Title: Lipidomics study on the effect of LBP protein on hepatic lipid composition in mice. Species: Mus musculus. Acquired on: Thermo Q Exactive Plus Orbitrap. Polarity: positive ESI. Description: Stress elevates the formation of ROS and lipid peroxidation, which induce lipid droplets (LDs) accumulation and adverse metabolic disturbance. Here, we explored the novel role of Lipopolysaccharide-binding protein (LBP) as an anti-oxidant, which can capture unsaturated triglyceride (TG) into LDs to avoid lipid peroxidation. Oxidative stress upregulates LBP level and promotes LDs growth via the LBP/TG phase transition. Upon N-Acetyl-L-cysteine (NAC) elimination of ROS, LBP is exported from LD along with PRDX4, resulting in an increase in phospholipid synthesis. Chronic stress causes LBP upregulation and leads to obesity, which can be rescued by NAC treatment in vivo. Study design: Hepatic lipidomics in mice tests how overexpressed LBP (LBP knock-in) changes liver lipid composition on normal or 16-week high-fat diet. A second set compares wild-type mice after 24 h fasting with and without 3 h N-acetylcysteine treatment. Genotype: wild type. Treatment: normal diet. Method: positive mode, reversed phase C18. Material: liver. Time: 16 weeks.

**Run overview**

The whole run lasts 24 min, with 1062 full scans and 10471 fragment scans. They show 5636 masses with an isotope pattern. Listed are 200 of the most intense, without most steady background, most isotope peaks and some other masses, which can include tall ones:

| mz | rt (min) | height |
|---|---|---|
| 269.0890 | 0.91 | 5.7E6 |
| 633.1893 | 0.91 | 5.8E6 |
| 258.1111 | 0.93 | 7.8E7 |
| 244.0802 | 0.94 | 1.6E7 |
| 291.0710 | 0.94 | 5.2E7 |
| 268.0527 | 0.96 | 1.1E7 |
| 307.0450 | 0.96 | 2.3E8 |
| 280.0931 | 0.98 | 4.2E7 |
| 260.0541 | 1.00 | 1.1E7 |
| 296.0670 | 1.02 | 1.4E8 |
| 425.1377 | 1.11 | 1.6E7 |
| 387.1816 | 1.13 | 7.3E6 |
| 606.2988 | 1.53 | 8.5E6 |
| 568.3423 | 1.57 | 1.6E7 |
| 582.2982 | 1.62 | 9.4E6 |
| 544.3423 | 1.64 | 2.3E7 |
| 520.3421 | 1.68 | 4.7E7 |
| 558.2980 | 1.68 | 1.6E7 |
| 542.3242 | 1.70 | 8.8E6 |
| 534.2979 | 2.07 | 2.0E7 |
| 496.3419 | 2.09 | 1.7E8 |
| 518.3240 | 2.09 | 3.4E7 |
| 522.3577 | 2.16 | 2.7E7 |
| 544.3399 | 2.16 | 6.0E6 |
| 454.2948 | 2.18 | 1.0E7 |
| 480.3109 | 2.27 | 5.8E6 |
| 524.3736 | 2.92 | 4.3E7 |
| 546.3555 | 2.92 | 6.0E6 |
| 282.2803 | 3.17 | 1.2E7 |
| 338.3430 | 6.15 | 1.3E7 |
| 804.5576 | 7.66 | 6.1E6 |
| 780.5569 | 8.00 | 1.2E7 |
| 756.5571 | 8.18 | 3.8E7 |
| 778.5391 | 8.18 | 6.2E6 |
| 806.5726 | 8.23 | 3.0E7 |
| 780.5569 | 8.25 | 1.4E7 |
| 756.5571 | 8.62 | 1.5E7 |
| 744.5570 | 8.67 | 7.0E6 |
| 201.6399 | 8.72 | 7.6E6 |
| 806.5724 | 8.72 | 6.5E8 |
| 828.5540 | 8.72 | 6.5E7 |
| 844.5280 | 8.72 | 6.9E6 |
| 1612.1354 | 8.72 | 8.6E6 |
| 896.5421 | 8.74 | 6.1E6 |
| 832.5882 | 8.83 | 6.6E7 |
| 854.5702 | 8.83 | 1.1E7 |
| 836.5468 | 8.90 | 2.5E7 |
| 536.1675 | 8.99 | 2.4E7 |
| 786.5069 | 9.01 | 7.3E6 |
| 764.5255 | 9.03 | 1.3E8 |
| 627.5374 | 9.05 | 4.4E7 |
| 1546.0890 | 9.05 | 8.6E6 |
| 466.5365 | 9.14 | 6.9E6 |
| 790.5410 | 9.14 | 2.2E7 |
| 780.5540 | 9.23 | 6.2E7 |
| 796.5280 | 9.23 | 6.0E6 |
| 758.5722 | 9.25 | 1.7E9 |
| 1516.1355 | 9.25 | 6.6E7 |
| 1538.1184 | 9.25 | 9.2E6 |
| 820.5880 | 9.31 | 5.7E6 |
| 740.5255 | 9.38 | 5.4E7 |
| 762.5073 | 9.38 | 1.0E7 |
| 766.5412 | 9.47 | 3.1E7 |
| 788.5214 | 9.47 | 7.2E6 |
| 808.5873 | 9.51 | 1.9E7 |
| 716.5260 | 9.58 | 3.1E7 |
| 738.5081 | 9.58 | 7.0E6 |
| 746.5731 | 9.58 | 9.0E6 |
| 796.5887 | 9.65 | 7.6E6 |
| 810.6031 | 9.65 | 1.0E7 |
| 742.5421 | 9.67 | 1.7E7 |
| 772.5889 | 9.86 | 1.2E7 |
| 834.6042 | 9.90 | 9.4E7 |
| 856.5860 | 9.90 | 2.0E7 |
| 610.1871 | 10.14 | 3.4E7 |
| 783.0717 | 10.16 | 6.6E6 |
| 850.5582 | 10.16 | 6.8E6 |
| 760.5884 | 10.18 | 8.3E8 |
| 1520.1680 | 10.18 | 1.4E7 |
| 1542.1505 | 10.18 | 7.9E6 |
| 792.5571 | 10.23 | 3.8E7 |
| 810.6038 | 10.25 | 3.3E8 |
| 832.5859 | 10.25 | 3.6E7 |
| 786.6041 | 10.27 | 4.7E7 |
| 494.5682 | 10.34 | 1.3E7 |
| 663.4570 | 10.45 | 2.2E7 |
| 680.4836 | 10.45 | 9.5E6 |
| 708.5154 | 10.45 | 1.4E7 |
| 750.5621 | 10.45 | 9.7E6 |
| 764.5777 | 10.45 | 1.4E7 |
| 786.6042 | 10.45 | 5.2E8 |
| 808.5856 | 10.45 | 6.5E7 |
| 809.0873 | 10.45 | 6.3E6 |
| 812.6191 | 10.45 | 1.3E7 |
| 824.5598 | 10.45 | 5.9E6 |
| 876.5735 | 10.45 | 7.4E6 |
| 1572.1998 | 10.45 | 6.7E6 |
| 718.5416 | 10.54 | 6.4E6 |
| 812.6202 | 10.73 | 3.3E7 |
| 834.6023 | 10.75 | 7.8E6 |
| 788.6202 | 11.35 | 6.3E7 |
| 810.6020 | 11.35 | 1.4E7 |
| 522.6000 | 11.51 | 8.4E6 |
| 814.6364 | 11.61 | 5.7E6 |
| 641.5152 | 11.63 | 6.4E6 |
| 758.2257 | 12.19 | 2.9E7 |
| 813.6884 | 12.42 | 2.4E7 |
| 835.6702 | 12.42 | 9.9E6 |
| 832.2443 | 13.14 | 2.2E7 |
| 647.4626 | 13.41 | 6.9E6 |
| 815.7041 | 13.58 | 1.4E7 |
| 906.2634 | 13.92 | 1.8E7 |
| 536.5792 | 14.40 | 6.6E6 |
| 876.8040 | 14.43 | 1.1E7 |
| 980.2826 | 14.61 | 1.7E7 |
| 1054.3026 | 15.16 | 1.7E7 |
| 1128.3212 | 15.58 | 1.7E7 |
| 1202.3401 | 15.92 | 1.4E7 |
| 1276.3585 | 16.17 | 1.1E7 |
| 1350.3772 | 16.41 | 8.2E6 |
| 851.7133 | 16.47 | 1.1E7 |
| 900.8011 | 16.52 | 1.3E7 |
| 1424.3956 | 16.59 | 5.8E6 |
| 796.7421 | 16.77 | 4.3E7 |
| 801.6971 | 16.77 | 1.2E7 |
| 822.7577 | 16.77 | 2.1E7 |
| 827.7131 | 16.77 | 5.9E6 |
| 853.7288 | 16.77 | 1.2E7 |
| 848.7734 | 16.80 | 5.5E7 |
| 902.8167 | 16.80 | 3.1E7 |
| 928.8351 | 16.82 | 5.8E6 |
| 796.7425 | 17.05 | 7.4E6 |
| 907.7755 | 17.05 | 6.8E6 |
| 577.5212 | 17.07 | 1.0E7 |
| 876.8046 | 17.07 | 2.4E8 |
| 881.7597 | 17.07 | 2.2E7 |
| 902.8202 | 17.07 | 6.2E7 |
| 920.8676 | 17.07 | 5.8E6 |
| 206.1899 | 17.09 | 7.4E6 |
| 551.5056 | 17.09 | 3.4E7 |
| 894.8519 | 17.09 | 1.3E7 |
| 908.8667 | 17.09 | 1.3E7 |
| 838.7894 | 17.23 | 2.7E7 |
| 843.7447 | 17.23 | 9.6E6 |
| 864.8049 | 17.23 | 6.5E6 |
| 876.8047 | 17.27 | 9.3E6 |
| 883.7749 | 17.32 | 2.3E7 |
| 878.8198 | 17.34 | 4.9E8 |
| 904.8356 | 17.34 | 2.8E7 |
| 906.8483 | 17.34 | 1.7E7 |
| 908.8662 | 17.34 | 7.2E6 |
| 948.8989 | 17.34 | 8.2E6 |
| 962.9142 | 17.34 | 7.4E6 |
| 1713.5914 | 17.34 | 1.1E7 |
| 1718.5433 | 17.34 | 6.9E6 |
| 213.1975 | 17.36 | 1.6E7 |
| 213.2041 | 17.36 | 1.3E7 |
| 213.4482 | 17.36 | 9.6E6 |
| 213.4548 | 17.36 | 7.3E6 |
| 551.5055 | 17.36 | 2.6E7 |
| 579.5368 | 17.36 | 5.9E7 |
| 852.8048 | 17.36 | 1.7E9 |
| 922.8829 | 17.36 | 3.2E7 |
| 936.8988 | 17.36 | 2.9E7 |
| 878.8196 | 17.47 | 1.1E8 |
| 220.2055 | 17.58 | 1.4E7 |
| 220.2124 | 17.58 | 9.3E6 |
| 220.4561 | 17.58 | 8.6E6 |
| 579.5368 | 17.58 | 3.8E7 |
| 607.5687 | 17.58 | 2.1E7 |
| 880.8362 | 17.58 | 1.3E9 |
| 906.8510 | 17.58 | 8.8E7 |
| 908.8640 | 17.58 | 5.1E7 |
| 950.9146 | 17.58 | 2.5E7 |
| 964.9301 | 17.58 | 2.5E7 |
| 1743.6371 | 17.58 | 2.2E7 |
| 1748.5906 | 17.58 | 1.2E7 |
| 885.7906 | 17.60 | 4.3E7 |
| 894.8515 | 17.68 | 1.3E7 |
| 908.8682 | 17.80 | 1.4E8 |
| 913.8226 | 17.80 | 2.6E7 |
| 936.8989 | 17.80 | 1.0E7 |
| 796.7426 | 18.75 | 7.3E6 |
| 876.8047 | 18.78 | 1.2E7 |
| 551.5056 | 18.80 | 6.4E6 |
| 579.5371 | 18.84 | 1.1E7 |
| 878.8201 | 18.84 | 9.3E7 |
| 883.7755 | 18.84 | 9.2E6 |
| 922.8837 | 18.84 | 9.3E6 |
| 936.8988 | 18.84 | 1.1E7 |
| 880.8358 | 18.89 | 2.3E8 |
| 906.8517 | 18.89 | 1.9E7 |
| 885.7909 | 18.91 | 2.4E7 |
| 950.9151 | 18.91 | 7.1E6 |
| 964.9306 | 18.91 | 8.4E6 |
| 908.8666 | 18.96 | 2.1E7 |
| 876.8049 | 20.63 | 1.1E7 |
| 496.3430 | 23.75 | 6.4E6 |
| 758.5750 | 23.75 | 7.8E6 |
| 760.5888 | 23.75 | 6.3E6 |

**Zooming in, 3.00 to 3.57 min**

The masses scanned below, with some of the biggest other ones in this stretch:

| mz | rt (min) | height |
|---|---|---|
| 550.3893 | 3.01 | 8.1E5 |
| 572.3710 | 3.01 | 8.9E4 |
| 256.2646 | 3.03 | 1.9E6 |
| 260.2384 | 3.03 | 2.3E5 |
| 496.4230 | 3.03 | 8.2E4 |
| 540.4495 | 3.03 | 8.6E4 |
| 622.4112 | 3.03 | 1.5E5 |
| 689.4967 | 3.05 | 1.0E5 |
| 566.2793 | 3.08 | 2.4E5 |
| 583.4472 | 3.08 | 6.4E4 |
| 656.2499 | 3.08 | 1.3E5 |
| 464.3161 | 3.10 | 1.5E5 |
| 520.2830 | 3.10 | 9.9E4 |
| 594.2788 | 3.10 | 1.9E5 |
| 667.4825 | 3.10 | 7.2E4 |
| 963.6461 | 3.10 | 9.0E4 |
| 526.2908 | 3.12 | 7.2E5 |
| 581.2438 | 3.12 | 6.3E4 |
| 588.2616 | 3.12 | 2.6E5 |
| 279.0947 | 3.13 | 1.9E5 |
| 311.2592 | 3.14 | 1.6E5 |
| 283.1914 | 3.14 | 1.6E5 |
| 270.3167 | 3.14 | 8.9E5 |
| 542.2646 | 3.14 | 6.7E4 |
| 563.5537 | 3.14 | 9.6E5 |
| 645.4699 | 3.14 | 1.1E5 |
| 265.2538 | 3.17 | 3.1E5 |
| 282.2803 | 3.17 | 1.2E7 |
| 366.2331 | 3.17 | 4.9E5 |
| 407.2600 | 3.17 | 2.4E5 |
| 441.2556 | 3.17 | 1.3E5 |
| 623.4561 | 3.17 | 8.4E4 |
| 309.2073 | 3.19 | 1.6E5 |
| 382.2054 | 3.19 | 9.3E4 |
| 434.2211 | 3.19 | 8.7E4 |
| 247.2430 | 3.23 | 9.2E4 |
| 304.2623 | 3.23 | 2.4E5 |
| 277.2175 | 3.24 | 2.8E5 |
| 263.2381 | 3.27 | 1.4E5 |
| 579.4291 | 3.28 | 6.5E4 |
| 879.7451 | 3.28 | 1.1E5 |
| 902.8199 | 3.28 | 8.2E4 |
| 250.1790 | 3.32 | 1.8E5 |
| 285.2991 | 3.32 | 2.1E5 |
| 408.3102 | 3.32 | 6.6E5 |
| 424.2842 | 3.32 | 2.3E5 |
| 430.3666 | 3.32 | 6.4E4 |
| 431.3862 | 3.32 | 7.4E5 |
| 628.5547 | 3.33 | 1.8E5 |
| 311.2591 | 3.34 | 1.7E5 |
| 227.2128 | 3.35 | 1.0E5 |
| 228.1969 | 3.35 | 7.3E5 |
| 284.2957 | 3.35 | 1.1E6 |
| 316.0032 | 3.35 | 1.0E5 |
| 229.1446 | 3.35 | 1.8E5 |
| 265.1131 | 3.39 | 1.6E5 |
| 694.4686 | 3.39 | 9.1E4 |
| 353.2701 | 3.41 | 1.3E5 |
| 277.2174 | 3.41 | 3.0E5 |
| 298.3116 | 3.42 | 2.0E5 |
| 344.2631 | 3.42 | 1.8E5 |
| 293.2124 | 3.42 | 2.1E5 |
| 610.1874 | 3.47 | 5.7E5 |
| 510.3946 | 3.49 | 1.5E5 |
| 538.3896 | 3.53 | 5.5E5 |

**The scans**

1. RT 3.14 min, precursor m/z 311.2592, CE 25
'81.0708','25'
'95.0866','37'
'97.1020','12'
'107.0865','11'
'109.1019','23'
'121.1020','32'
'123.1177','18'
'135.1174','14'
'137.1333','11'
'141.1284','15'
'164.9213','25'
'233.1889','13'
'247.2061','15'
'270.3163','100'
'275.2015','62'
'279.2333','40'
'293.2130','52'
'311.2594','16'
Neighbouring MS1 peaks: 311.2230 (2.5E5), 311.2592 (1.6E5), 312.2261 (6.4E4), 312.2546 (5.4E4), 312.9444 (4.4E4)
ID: Tentative composition C19H35O3+. The call may need more than this one scan. The spectrum may be mixed.

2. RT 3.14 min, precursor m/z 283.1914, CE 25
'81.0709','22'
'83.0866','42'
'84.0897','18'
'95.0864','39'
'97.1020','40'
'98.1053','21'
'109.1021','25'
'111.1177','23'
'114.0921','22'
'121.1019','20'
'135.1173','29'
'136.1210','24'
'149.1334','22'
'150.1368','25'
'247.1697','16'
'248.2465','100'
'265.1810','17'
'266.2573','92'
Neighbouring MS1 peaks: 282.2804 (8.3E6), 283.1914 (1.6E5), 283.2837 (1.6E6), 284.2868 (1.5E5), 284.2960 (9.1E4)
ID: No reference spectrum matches. No confident formula. Small ions: 149.1334 C11H17+, 121.1019 C9H13+, 111.1177 C8H15+, 109.1021 C8H13+, 97.1020 C7H13+, 95.0864 C7H11+, 83.0866 C6H11+, 81.0709 C6H9+. The spectrum may be mixed.

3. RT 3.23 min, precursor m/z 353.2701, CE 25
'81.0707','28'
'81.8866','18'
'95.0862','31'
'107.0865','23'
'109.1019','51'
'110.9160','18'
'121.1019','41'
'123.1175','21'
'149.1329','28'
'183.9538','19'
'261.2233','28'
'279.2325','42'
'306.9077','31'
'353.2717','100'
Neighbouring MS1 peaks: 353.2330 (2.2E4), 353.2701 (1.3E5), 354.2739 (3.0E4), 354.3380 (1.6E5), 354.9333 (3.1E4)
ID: A weak lead: MG 18:3, C21H36O4, [M+H]+. Confidence 0.67.
Fragment ions:
  353.2717: C21H37O4+ (precursor)
  261.2233: C18H29O+ (C3H8O3 lost)
  149.1329: C11H17+
  123.1175: C9H15+
  121.1019: C9H13+
  109.1019: C8H13+
  107.0865: C8H11+
  95.0862: C7H11+
  81.0707: C6H9+

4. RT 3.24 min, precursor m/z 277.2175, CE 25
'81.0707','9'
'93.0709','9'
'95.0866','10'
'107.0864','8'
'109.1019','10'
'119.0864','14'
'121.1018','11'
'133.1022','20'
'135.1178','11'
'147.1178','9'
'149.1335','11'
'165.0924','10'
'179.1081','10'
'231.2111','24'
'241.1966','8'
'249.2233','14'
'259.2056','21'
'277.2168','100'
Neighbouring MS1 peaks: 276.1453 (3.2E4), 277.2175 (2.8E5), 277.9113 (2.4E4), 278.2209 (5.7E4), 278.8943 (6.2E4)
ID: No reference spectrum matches. No confident formula. Neutral losses: CO to 249.2233, 2 H2O to 241.1966. Small ions: 149.1335 C11H17+, 147.1178 C11H15+, 135.1178 C10H15+, 133.1022 C10H13+, 121.1018 C9H13+, 119.0864 C9H11+, 109.1019 C8H13+, 107.0864 C8H11+, 95.0866 C7H11+, 93.0709 C7H9+, 81.0707 C6H9+.

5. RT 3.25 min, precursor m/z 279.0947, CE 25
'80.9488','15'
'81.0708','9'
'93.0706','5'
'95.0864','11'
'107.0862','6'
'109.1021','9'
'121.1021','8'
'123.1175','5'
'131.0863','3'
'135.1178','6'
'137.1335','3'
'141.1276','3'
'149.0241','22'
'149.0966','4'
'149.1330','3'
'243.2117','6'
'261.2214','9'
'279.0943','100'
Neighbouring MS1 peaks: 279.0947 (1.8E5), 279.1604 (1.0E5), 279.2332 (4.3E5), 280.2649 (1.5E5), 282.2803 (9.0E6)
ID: Tentative composition C18H16OP+. The call may need more than this one scan. The spectrum may be mixed.

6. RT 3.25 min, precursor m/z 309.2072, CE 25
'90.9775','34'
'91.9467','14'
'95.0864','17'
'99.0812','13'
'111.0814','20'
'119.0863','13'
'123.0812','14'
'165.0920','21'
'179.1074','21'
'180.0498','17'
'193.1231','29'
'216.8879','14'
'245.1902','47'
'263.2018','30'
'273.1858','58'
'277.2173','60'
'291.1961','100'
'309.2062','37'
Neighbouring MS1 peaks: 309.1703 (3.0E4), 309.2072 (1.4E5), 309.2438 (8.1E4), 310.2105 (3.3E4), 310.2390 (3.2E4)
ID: Tentative composition C18H29O4+. The call may need more than this one scan.

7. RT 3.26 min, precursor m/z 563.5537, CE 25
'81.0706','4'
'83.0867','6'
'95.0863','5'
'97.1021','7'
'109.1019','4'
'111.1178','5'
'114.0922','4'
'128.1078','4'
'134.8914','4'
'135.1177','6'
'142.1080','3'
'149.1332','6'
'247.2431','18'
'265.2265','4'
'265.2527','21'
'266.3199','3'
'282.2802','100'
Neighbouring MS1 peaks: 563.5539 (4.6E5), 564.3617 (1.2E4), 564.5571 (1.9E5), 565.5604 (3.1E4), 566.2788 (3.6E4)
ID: Ion formula C36H71N2O2+; adduct and structure open.

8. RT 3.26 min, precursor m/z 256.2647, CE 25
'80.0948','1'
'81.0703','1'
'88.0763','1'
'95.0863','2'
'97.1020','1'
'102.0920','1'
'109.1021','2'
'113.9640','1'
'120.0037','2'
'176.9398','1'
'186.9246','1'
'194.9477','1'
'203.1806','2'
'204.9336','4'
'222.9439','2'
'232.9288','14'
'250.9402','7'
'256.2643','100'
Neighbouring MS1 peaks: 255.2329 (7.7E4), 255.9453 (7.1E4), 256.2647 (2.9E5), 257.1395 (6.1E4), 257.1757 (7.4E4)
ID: Likely inorganic or metal-containing ion. Confidence 0.80.

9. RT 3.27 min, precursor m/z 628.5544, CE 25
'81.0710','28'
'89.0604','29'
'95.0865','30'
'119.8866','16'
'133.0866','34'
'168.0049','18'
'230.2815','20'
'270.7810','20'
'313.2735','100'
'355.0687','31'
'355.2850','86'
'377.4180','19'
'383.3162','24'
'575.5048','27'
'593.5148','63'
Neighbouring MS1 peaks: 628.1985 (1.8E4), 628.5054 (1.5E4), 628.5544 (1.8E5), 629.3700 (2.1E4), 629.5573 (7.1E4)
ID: Ion formula C37H74NO6+; adduct and structure open. This scan alone may not settle the call.

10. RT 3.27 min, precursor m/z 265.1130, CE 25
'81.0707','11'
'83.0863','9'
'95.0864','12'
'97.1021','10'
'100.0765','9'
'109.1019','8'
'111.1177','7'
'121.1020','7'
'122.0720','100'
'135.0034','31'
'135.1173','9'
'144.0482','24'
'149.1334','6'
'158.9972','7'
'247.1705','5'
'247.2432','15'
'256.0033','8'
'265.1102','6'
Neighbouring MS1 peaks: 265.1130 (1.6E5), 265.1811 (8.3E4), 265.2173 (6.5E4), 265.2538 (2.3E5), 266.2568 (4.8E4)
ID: Tentative composition C12H17N4OS+. Confidence 0.89. The spectrum may be mixed.
Fragment ions:
  144.0482: C6H10NOS+
  135.1173: C10H15+
  122.0720: C6H8N3+
  121.1020: C9H13+
  111.1177: C8H15+
  109.1019: C8H13+
  100.0765: C5H10NO+
  97.1021: C7H13+
  95.0864: C7H11+
  83.0863: C6H11+
  81.0707: C6H9+

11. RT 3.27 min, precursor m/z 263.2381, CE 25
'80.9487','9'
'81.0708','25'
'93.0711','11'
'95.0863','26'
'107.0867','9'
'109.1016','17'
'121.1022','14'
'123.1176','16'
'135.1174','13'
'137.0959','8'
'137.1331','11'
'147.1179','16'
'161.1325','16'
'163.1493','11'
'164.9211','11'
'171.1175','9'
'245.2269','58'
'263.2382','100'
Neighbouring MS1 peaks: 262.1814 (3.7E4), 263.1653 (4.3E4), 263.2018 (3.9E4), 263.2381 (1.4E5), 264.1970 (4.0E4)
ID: Ion formula C18H31O+; adduct and structure open. Confidence 1.00. Class: Fatty Acyls.
Fragment ions:
  263.2382: C18H31O+ (precursor)
  163.1493: C12H19+
  147.1179: C11H15+
  137.1331: C10H17+
  135.1174: C10H15+
  123.1176: C9H15+
  121.1022: C9H13+
  109.1016: C8H13+
  107.0867: C8H11+
  95.0863: C7H11+
  93.0711: C7H9+
  81.0708: C6H9+

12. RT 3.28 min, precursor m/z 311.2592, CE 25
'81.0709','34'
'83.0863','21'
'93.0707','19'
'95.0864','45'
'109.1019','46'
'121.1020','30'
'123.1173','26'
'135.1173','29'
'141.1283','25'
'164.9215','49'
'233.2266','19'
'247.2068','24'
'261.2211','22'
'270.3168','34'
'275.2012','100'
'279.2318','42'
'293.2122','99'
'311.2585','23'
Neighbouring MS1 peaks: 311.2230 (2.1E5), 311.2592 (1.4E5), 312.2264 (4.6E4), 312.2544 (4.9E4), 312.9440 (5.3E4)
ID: Tentative composition C19H35O3+. The call may need more than this one scan. Confidence 0.84. The spectrum may be mixed.
Fragment ions:
  311.2585: C19H35O3+ (precursor)
  247.2068: C17H27O+
  141.1283: C9H17O+
  135.1173: C10H15+
  123.1173: C9H15+
  121.1020: C9H13+
  109.1019: C8H13+
  95.0864: C7H11+
  93.0707: C7H9+
  83.0863: C6H11+
  81.0709: C6H9+

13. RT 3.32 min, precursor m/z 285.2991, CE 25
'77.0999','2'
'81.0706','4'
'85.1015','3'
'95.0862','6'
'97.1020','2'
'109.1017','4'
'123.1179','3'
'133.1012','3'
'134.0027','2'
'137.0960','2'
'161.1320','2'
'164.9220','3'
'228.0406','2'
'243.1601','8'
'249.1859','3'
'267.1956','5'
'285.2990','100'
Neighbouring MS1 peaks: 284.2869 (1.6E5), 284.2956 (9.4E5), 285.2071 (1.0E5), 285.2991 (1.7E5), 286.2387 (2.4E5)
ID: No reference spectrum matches. No confident formula. Small ions: 85.1015 C6H13+, 81.0706 C6H9+. The spectrum may be mixed.

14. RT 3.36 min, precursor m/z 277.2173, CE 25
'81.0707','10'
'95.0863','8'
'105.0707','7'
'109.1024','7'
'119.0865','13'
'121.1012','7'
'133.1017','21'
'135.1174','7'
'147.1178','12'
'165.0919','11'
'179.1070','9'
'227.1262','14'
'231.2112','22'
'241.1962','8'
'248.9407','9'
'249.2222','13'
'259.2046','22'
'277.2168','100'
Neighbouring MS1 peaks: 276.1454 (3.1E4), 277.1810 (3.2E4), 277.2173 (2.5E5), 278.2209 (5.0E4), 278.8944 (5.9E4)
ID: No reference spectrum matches. No confident formula. Neutral losses: CO to 249.2222, 2 H2O to 241.1962. Small ions: 147.1178 C11H15+, 119.0865 C9H11+, 109.1024 C8H13+, 105.0707 C8H9+, 95.0863 C7H11+, 81.0707 C6H9+.

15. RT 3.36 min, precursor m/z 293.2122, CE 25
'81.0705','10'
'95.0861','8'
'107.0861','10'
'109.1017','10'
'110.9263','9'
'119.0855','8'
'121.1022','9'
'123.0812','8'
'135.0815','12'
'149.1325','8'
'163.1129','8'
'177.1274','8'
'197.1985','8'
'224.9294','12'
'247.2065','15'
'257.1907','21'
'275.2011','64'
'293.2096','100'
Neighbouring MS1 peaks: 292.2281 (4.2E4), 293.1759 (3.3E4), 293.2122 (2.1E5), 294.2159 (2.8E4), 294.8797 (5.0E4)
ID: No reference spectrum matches. No confident formula. Neutral losses: CH2O2 to 247.2065. Small ions: 163.1129 C11H15O+, 135.0815 C9H11O+, 123.0812 C8H11O+, 121.1022 C9H13+, 109.1017 C8H13+, 107.0861 C8H11+, 95.0861 C7H11+, 81.0705 C6H9+.

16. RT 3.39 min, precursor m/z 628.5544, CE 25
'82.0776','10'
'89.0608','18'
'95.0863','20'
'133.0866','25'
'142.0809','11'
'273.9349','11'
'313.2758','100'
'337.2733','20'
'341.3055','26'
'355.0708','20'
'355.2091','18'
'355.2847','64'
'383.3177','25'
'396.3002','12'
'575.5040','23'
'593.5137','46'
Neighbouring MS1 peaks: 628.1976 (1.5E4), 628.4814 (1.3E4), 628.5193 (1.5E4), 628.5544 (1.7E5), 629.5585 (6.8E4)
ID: Ion formula C37H74NO6+; adduct and structure open. This scan alone may not settle the call.

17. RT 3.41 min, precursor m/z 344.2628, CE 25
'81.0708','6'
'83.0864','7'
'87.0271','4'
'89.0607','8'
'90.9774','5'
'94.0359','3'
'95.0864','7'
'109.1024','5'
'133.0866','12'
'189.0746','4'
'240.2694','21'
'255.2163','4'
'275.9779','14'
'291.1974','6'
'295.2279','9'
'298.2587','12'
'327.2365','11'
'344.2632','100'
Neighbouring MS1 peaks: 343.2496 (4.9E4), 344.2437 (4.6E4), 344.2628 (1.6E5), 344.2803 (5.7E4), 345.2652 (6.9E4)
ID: Likely formula C19H37NO2S ([M+H]+, ion C19H38NO2S+). The spectrum may be mixed.

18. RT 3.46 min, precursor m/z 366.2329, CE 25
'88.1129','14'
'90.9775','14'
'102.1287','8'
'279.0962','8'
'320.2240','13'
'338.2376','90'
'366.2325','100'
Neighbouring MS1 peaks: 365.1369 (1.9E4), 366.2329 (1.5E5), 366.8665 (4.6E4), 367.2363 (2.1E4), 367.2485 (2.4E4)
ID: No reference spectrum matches. Formula candidates: C17H36NO5S+, score 0.17. Small ions: 102.1287 C6H16N+, 88.1129 C5H14N+.

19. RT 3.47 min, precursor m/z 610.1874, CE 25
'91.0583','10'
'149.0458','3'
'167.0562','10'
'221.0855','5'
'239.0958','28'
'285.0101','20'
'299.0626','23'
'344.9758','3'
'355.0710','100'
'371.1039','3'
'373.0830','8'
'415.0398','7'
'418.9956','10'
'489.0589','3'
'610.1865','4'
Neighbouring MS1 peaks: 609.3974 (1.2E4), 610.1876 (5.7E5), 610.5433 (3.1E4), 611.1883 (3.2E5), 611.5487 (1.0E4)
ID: Likely siloxane background ion. Confidence 0.95.

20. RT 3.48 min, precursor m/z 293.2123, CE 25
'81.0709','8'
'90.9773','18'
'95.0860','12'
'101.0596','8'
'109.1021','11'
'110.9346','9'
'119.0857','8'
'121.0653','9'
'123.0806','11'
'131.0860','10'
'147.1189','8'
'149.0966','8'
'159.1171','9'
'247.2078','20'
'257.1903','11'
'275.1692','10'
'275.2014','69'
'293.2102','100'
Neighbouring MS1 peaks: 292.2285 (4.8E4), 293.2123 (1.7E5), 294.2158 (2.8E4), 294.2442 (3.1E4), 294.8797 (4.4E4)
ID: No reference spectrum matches. No confident formula. Neutral losses: CH2O2 to 247.2078. Small ions: 109.1021 C8H13+, 95.0860 C7H11+, 81.0709 C6H9+.

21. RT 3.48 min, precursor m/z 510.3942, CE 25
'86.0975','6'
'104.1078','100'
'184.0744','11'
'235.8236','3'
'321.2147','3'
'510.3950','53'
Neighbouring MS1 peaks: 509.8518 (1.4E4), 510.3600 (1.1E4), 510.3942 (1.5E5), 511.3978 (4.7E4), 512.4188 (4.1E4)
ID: Probably LPC O-18:0, C26H56NO6P, as [M+H]+. Confidence 0.74.
Fragment ions:
  510.3950: C26H57NO6P+ (precursor)
  184.0744: C5H15NO4P+
  104.1078: C5H14NO+
  86.0975: C5H12N+

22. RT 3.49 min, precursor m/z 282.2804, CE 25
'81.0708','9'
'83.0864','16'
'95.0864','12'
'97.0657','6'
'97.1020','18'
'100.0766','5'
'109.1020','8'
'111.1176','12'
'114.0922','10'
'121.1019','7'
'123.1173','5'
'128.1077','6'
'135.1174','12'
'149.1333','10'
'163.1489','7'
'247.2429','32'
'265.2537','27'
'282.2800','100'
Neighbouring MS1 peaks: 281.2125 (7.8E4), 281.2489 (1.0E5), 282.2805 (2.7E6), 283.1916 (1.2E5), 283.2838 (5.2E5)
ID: Ion formula C18H36NO+; adduct and structure open. Confidence 1.00.
Fragment ions:
  282.2800: C18H36NO+ (precursor)
  149.1333: C11H17+
  135.1174: C10H15+
  128.1077: C7H14NO+
  123.1173: C9H15+
  121.1019: C9H13+
  114.0922: C6H12NO+
  111.1176: C8H15+
  109.1020: C8H13+
  100.0766: C5H10NO+
  97.1020: C7H13+
  97.0657: C6H9O+
  95.0864: C7H11+
  83.0864: C6H11+
  81.0708: C6H9+

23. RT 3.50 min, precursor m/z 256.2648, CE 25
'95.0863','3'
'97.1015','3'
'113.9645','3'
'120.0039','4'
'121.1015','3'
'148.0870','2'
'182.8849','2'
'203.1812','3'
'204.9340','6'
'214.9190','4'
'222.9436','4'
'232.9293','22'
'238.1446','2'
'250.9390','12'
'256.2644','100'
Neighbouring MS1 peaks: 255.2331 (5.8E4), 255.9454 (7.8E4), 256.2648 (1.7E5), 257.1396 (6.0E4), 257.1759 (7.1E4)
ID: Likely inorganic or metal-containing ion. Confidence 0.80. The spectrum may be mixed.

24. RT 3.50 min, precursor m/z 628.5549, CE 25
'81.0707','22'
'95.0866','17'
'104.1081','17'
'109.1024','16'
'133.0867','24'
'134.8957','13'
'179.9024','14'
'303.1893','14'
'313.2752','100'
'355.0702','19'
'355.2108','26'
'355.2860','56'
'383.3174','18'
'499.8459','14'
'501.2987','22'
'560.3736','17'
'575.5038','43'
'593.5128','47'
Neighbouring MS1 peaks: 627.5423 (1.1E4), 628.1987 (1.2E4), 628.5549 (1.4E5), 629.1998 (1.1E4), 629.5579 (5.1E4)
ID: Ion formula C37H74NO6+; adduct and structure open. This scan alone may not settle the call.

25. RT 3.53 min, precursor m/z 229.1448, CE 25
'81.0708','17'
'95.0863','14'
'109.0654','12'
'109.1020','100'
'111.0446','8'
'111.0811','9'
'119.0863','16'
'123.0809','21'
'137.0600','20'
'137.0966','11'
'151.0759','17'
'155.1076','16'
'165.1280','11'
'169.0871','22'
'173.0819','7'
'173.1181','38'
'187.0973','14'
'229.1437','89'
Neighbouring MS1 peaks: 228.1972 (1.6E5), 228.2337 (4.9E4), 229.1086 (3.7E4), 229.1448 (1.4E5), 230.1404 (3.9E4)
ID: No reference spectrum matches. Formula candidates: C12H21O4+, score 0.76. Top candidate: [M+H]+ of C12H20O4. Under C12H21O4+: fragments: 187.0973 C9H15O4+, 173.1181 C9H17O3+, 173.0819 C8H13O4+, 169.0871 C9H13O3+, 165.1280 C11H17O+, 155.1076 C9H15O2+, 151.0759 C9H11O2+, 137.0966 C9H13O+, 123.0809 C8H11O+, 119.0863 C9H11+, 111.0811 C7H11O+, 111.0446 C6H7O2+, 109.1020 C8H13+, 109.0654 C7H9O+, 95.0863 C7H11+, 81.0708 C6H9+. Neutral losses: C3H6 to 187.0973, CH2O2 + H2O to 165.1280.

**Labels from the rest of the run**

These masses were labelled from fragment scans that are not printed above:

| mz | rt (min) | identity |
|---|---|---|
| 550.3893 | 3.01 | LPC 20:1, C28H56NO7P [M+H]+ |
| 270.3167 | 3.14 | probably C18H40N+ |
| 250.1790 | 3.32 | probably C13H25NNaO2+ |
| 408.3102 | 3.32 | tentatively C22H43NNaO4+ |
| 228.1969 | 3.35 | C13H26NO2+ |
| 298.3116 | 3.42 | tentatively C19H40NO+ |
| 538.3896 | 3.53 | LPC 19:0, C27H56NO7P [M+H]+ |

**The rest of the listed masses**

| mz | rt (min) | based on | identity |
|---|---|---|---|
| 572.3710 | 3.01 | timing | probably [M+Na]+ of the molecule that gives 550.3893 (LPC 20:1) |
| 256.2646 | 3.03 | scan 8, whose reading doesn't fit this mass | unlabelled |
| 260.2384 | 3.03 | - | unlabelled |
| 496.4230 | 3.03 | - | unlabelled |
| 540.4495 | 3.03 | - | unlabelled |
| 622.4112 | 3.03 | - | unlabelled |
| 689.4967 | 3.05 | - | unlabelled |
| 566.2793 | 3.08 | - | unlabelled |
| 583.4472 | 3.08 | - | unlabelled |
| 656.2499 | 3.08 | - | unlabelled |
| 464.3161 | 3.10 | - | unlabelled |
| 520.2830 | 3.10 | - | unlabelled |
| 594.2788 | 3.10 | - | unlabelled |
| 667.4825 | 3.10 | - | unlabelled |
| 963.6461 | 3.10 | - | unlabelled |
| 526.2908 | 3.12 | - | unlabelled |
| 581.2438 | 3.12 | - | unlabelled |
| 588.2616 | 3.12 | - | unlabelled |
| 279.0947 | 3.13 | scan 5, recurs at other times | tentatively C18H16OP+ (the spectrum may be mixed) (perhaps background, or a peak's tail) |
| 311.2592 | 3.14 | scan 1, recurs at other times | tentatively C19H35O3+ (the spectrum may be mixed) (perhaps background, or a peak's tail) |
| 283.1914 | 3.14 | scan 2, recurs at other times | unlabelled (perhaps background, or a peak's tail) |
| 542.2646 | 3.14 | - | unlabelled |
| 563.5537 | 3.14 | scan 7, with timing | probably [2M+H]+ of the molecule that gives 282.2803 (C18H35NO) |
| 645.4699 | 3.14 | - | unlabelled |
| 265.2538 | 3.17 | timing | probably [M+H-NH3]+ of the molecule that gives 282.2803 (C18H35NO) |
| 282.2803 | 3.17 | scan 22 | C18H36NO+, which with 304.2623, 563.5537 and 265.2538 fits [M+H]+ of C18H35NO |
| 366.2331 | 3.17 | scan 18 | unlabelled |
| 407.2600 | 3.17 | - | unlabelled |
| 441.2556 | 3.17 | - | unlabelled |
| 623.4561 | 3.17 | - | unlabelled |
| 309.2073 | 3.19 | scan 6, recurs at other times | tentatively C18H29O4+ (perhaps background, or a peak's tail) |
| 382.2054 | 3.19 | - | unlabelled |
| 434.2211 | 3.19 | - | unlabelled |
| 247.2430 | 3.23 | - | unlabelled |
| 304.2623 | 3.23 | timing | probably [M+Na]+ of the molecule that gives 282.2803 (C18H35NO) |
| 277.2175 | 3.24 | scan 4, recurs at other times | unlabelled (perhaps background, or a peak's tail) |
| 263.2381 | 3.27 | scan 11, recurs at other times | C18H31O+ (perhaps background, or a peak's tail) |
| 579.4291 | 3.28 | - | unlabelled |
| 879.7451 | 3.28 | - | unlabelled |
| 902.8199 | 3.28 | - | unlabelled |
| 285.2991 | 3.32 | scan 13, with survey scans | probably an isotope peak of 284.2957 |
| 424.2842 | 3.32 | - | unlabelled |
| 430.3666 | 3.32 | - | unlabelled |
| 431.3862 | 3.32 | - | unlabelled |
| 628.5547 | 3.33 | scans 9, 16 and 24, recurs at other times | probably C37H74NO6+ (perhaps background, or a peak's tail) |
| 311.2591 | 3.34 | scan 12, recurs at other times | tentatively C19H35O3+ (the spectrum may be mixed) (perhaps background, or a peak's tail) |
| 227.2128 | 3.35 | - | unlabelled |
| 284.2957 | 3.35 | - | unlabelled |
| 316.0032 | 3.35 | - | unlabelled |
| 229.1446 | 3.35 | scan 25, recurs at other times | unlabelled (perhaps background, or a peak's tail) |
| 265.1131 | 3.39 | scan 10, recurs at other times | tentatively C12H17N4OS+ (the spectrum may be mixed) (perhaps background, or a peak's tail) |
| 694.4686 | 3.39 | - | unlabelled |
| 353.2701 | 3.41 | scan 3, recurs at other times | tentatively MG 18:3, C21H36O4 [M+H]+ (perhaps background, or a peak's tail) |
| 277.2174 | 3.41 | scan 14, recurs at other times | unlabelled (perhaps background, or a peak's tail) |
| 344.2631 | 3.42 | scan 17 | probably C19H37NO2S [M+H]+ (the spectrum may be mixed) |
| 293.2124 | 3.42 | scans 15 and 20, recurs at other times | unlabelled (perhaps background, or a peak's tail) |
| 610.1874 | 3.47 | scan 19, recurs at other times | probably a siloxane background ion (perhaps background, or a peak's tail) |
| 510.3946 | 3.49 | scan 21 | likely LPC O-18:0, C26H56NO6P [M+H]+ |

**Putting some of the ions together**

- At 3.01 min, 2 masses probably come from one molecule, LPC 20:1 (C28H56NO7P): 550.3893 [M+H]+ and 572.3710 [M+Na]+.
- At 3.17 min, 4 masses probably come from one molecule, C18H35NO: 282.2803 [M+H]+, 304.2623 [M+Na]+, 563.5537 [2M+H]+ and 265.2538 [M+H-NH3]+.